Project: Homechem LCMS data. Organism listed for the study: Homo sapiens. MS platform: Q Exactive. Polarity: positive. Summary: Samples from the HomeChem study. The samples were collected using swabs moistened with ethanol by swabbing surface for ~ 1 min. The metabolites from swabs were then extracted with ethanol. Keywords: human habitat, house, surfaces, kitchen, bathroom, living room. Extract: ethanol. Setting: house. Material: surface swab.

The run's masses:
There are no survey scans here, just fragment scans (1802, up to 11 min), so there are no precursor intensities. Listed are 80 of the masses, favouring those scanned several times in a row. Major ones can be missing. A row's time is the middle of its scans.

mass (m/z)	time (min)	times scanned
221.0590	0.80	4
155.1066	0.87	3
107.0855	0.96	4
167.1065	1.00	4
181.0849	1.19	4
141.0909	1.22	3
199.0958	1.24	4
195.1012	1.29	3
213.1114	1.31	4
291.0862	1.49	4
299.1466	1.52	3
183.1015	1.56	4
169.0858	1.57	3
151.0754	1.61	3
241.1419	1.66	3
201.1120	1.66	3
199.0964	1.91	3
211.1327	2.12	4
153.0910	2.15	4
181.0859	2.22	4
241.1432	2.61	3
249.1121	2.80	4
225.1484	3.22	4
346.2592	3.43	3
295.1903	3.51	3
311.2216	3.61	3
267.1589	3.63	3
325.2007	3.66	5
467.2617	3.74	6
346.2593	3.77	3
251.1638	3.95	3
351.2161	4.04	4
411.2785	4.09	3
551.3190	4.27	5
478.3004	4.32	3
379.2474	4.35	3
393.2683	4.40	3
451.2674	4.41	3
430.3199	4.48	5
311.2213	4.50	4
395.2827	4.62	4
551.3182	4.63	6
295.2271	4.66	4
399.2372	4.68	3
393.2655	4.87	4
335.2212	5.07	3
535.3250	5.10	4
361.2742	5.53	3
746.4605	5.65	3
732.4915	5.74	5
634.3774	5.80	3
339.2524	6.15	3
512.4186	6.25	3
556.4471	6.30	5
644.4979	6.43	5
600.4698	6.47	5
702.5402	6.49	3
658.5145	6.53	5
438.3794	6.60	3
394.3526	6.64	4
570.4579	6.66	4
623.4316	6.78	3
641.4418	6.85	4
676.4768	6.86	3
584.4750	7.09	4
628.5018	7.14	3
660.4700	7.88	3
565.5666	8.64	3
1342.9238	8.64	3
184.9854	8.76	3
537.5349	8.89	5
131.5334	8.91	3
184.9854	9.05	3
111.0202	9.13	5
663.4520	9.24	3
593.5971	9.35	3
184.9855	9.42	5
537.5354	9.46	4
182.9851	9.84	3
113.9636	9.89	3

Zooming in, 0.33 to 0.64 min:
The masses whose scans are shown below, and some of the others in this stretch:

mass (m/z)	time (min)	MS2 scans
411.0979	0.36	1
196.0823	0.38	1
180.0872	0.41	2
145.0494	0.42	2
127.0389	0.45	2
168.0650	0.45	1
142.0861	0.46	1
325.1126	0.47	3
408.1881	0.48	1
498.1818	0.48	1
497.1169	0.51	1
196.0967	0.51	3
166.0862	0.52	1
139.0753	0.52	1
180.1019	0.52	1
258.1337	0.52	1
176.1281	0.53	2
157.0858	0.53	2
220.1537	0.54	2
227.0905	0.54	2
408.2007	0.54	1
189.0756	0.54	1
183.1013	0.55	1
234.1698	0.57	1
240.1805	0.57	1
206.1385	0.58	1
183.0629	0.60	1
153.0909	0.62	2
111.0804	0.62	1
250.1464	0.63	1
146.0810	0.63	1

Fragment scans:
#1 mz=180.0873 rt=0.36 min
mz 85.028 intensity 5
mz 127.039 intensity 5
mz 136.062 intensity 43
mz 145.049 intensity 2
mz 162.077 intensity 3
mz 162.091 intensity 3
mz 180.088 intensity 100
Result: Peaks explained: 162.077 C7H8N5+, 136.062 C5H6N5+. Best ion formula, uncertain: C7H10N5O+. Confidence 0.61.
Structure candidates for C7H9N5O [M+H]+, most likely first: 2-(6-aminopurin-9-yl)ethanol, Nc1ncnc2c1ncn2CCO, p=29%; 2-(6-imino-7H-purin-1-yl)ethanol, N=c1c2[nH]cnc2ncn1CCO, p=11%; other, p=60%

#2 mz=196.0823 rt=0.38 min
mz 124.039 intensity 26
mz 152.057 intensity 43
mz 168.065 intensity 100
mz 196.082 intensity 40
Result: The ion is C7H10N5O2+. A better scan would help confirm this.

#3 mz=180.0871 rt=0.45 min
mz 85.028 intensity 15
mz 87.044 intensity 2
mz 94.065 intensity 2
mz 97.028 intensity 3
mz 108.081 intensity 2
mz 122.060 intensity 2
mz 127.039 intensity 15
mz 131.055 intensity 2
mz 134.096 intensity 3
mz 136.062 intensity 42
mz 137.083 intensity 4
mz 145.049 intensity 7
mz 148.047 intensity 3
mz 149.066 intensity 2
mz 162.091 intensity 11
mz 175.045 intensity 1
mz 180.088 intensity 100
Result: Precursor loses H2O + NH3 to 145.049. By mass alone: 136.062 C5H6N5+, 134.096 C9H12N+, 87.044 C4H7O2+.

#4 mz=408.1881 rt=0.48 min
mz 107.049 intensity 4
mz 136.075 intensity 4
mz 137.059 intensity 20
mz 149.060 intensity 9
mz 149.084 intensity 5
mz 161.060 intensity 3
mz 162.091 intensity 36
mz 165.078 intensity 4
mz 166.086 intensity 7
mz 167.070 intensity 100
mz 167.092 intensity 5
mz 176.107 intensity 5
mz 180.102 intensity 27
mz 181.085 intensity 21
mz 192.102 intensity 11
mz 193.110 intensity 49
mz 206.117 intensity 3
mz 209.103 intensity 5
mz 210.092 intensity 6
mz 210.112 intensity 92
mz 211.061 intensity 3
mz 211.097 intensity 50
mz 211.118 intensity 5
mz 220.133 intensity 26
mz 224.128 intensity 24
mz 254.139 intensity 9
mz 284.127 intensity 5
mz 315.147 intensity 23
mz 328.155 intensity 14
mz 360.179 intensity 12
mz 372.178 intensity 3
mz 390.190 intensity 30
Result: Best ion formula, uncertain: C17H30NO10+. A better scan would help confirm this. Confidence 0.60.

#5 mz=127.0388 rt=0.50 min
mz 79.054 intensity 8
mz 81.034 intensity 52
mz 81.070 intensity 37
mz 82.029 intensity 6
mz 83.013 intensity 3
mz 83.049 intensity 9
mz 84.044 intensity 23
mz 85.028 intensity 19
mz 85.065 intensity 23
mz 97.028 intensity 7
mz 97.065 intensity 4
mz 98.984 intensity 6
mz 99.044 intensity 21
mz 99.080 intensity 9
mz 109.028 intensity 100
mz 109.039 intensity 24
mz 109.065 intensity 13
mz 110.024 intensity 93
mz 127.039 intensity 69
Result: Precursor loses H2O to 109.028, CO to 99.044, C2H2O to 85.028, CH2O2 to 81.034. Fragment formulas: 109.028 C6H5O2+, 99.044 C5H7O2+, 81.034 C5H5O+. Best ion formula, uncertain: C6H7O3+.

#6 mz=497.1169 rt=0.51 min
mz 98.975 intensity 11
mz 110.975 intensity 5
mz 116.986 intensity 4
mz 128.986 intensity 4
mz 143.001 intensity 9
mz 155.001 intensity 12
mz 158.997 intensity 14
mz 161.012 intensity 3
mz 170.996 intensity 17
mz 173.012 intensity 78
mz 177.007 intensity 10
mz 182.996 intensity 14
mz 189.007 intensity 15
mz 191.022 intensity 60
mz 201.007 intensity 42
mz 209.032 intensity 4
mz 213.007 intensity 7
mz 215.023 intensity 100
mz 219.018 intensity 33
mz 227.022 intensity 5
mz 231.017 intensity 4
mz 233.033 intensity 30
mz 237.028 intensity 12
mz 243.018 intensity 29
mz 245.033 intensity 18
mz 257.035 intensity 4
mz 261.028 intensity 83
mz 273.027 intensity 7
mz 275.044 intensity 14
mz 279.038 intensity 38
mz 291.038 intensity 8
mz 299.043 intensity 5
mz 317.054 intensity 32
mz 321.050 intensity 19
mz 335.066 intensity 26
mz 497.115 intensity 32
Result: Precursor loses C6H10O5 to 335.066, C6H12O6 to 317.054, C12H20O10 to 173.012.

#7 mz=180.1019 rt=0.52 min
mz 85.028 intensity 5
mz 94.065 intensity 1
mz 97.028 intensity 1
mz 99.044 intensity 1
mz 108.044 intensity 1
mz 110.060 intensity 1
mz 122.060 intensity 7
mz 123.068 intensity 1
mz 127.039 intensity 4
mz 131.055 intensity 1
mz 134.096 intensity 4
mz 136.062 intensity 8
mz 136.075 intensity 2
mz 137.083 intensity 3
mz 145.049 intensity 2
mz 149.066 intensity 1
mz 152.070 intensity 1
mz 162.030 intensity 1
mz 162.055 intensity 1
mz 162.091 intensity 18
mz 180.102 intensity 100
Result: Precursor loses H2O to 162.091, CH2O2 to 134.096. By mass alone: 134.096 C9H12N+, 122.060 C7H8NO+, 108.044 C6H6NO+, 97.028 C5H5O2+, 85.028 C4H5O2+.

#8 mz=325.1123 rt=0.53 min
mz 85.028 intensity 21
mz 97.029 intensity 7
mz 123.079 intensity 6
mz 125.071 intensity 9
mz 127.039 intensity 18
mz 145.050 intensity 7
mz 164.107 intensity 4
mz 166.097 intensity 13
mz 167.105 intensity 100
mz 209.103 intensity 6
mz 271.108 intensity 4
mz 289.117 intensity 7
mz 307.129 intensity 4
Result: Assigned ions: 127.039 C6H7O3+, 97.029 C5H5O2+, 85.028 C4H5O2+. Best ion formula, uncertain: C12H21O10+.

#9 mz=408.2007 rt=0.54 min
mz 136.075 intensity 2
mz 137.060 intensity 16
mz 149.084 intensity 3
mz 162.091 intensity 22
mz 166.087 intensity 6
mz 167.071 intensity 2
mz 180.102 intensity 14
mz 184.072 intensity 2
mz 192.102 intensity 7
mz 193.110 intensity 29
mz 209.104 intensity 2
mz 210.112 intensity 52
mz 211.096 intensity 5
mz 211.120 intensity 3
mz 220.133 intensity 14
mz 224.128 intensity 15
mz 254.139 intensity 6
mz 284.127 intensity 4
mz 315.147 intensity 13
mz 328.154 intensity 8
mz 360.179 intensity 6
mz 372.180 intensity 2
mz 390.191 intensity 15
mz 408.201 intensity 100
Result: Best formula C21H29NO7 as [M+H]+; not identified further.

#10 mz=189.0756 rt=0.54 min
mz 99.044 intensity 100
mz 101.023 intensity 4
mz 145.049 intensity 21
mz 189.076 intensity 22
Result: Assigned ions: 145.049 C6H9O4+, 101.023 C4H5O3+, 99.044 C5H7O2+. Best ion formula, uncertain: C8H13O5+. Confidence 0.76.

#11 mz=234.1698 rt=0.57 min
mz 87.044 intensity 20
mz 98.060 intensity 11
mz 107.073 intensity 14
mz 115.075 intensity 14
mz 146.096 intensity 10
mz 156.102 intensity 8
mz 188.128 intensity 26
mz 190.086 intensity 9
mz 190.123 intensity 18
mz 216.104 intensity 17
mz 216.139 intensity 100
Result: Precursor loses C2H6O to 188.128. The ion is C11H24NO4+. A better scan would help confirm this.

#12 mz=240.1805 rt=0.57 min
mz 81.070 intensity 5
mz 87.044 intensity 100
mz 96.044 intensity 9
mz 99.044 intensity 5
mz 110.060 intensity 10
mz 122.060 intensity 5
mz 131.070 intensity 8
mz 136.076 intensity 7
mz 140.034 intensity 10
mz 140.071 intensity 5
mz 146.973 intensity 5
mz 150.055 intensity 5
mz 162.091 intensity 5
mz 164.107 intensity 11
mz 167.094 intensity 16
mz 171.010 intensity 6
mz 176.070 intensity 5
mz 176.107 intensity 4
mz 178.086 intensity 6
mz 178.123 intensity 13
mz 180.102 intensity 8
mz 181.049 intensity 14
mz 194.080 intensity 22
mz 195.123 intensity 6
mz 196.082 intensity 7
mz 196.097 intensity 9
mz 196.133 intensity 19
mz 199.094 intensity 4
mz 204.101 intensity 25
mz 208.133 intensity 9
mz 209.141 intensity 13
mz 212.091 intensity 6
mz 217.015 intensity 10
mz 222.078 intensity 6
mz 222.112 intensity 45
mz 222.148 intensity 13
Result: The ion is C10H26NO5+. A better scan would help confirm this.

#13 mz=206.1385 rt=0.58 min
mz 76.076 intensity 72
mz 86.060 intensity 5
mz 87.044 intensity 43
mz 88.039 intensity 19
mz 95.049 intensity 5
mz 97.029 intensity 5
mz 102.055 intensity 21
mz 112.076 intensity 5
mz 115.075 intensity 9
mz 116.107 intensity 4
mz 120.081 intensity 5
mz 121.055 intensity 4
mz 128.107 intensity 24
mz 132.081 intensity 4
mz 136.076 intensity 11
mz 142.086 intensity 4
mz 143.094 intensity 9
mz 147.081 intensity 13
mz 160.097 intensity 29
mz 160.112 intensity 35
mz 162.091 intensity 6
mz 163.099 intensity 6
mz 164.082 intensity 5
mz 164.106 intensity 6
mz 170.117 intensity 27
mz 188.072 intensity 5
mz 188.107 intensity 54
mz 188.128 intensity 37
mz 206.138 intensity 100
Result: Precursor loses H2O to 188.128, 2 H2O to 170.117, C2H6O to 160.097, C3H9NO2 to 115.075. Peaks explained: 188.128 C9H18NO3+, 170.117 C9H16NO2+, 160.097 C7H14NO3+, 128.107 C7H14NO+, 87.044 C4H7O2+, 76.076 C3H10NO+. [M+H]+ of C9H19NO4, probably Dexpanthenol, CC(C)(CO)C(O)C(=O)NCCCO. Confidence 0.70.
Structure candidates for C9H19NO4 [M+H]+, most likely first: Dexpanthenol, CC(C)(CO)C(O)C(=O)NCCCO, p=70%; other, p=30%

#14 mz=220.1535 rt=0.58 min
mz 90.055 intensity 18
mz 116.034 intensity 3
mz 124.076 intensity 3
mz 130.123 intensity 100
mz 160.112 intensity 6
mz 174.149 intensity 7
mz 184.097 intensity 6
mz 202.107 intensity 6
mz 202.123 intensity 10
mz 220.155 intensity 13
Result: Assigned product ions: 174.149 C9H20NO2+, 130.123 C7H16NO+, 90.055 C3H8NO2+. Likely formula C10H21NO4 ([M+H]+, ion C10H22NO4+). Confidence 0.84.
Structure candidates for C10H21NO4 [M+H]+, most likely first: CC(C)CC(C(=O)O)N(CCO)CCO (in silico), p=13%; CCC(C)C(C(=O)O)N(CCO)CCO (in silico), p=4%; other, p=83%

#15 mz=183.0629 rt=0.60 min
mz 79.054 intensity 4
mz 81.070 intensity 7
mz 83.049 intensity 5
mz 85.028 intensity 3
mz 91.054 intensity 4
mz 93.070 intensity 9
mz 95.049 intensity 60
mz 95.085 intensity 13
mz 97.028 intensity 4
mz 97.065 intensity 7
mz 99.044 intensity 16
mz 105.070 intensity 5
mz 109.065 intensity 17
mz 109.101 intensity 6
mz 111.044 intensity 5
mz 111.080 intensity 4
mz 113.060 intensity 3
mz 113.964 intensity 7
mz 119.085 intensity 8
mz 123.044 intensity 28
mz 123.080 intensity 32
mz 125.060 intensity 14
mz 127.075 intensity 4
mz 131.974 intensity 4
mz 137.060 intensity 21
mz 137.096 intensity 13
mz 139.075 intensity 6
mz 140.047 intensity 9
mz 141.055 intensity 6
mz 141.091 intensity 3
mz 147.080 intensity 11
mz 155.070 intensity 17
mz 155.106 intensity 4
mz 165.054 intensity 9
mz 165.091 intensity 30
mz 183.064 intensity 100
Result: Likely formula C7H12O4 ([M+Na]+, ion C7H12NaO4+). This ion alone may not settle the call. Confidence 0.85.

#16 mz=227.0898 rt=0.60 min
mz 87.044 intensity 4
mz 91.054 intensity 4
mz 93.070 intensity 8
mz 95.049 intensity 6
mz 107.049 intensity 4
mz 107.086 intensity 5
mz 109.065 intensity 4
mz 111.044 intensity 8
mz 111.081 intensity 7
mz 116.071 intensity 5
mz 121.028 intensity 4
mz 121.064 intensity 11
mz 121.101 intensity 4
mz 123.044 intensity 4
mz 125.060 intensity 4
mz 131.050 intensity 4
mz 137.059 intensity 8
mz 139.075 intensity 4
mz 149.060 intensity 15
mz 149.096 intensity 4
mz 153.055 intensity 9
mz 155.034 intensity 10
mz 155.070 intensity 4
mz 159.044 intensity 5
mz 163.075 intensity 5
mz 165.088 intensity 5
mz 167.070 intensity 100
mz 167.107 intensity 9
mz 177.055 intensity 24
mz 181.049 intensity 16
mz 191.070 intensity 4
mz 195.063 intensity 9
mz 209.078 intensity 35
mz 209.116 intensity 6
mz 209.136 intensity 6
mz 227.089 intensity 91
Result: Precursor loses H2O to 209.078, C2H6O to 181.049. Assigned product ions: 209.078 C9H14NaO4+, 195.063 C8H12NaO4+, 167.070 C9H11O3+, 153.055 C8H9O3+, 149.060 C9H9O2+, 121.064 C8H9O+. Best ion formula, uncertain: C9H16NaO5+. Confidence 0.56.

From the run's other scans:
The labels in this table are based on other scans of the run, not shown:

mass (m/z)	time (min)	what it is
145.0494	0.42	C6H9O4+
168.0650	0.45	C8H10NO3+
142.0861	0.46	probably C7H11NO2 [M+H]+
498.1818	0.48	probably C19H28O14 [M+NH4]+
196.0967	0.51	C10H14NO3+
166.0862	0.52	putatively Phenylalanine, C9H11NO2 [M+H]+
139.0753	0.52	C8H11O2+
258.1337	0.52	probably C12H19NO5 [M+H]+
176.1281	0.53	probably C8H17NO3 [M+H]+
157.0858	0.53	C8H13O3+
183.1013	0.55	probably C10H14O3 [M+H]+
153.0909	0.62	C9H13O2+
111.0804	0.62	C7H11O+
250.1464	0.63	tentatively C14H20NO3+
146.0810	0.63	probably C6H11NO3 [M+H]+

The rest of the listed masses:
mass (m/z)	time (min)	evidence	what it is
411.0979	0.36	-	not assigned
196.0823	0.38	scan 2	probably C7H10N5O2+
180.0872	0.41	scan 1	tentatively C7H10N5O+
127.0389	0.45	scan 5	tentatively C6H7O3+
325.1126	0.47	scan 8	tentatively C12H21O10+
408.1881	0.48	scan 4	tentatively C17H30NO10+
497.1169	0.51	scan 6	not assigned
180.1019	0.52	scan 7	not assigned
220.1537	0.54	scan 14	probably C10H21NO4 [M+H]+
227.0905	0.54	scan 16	tentatively C9H16NaO5+
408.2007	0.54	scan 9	probably C21H29NO7 [M+H]+
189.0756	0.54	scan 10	tentatively C8H13O5+
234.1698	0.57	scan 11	probably C11H24NO4+
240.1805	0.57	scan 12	probably C10H26NO5+
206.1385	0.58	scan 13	likely Dexpanthenol, C9H19NO4 [M+H]+
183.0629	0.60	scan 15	probably C7H12O4 [M+Na]+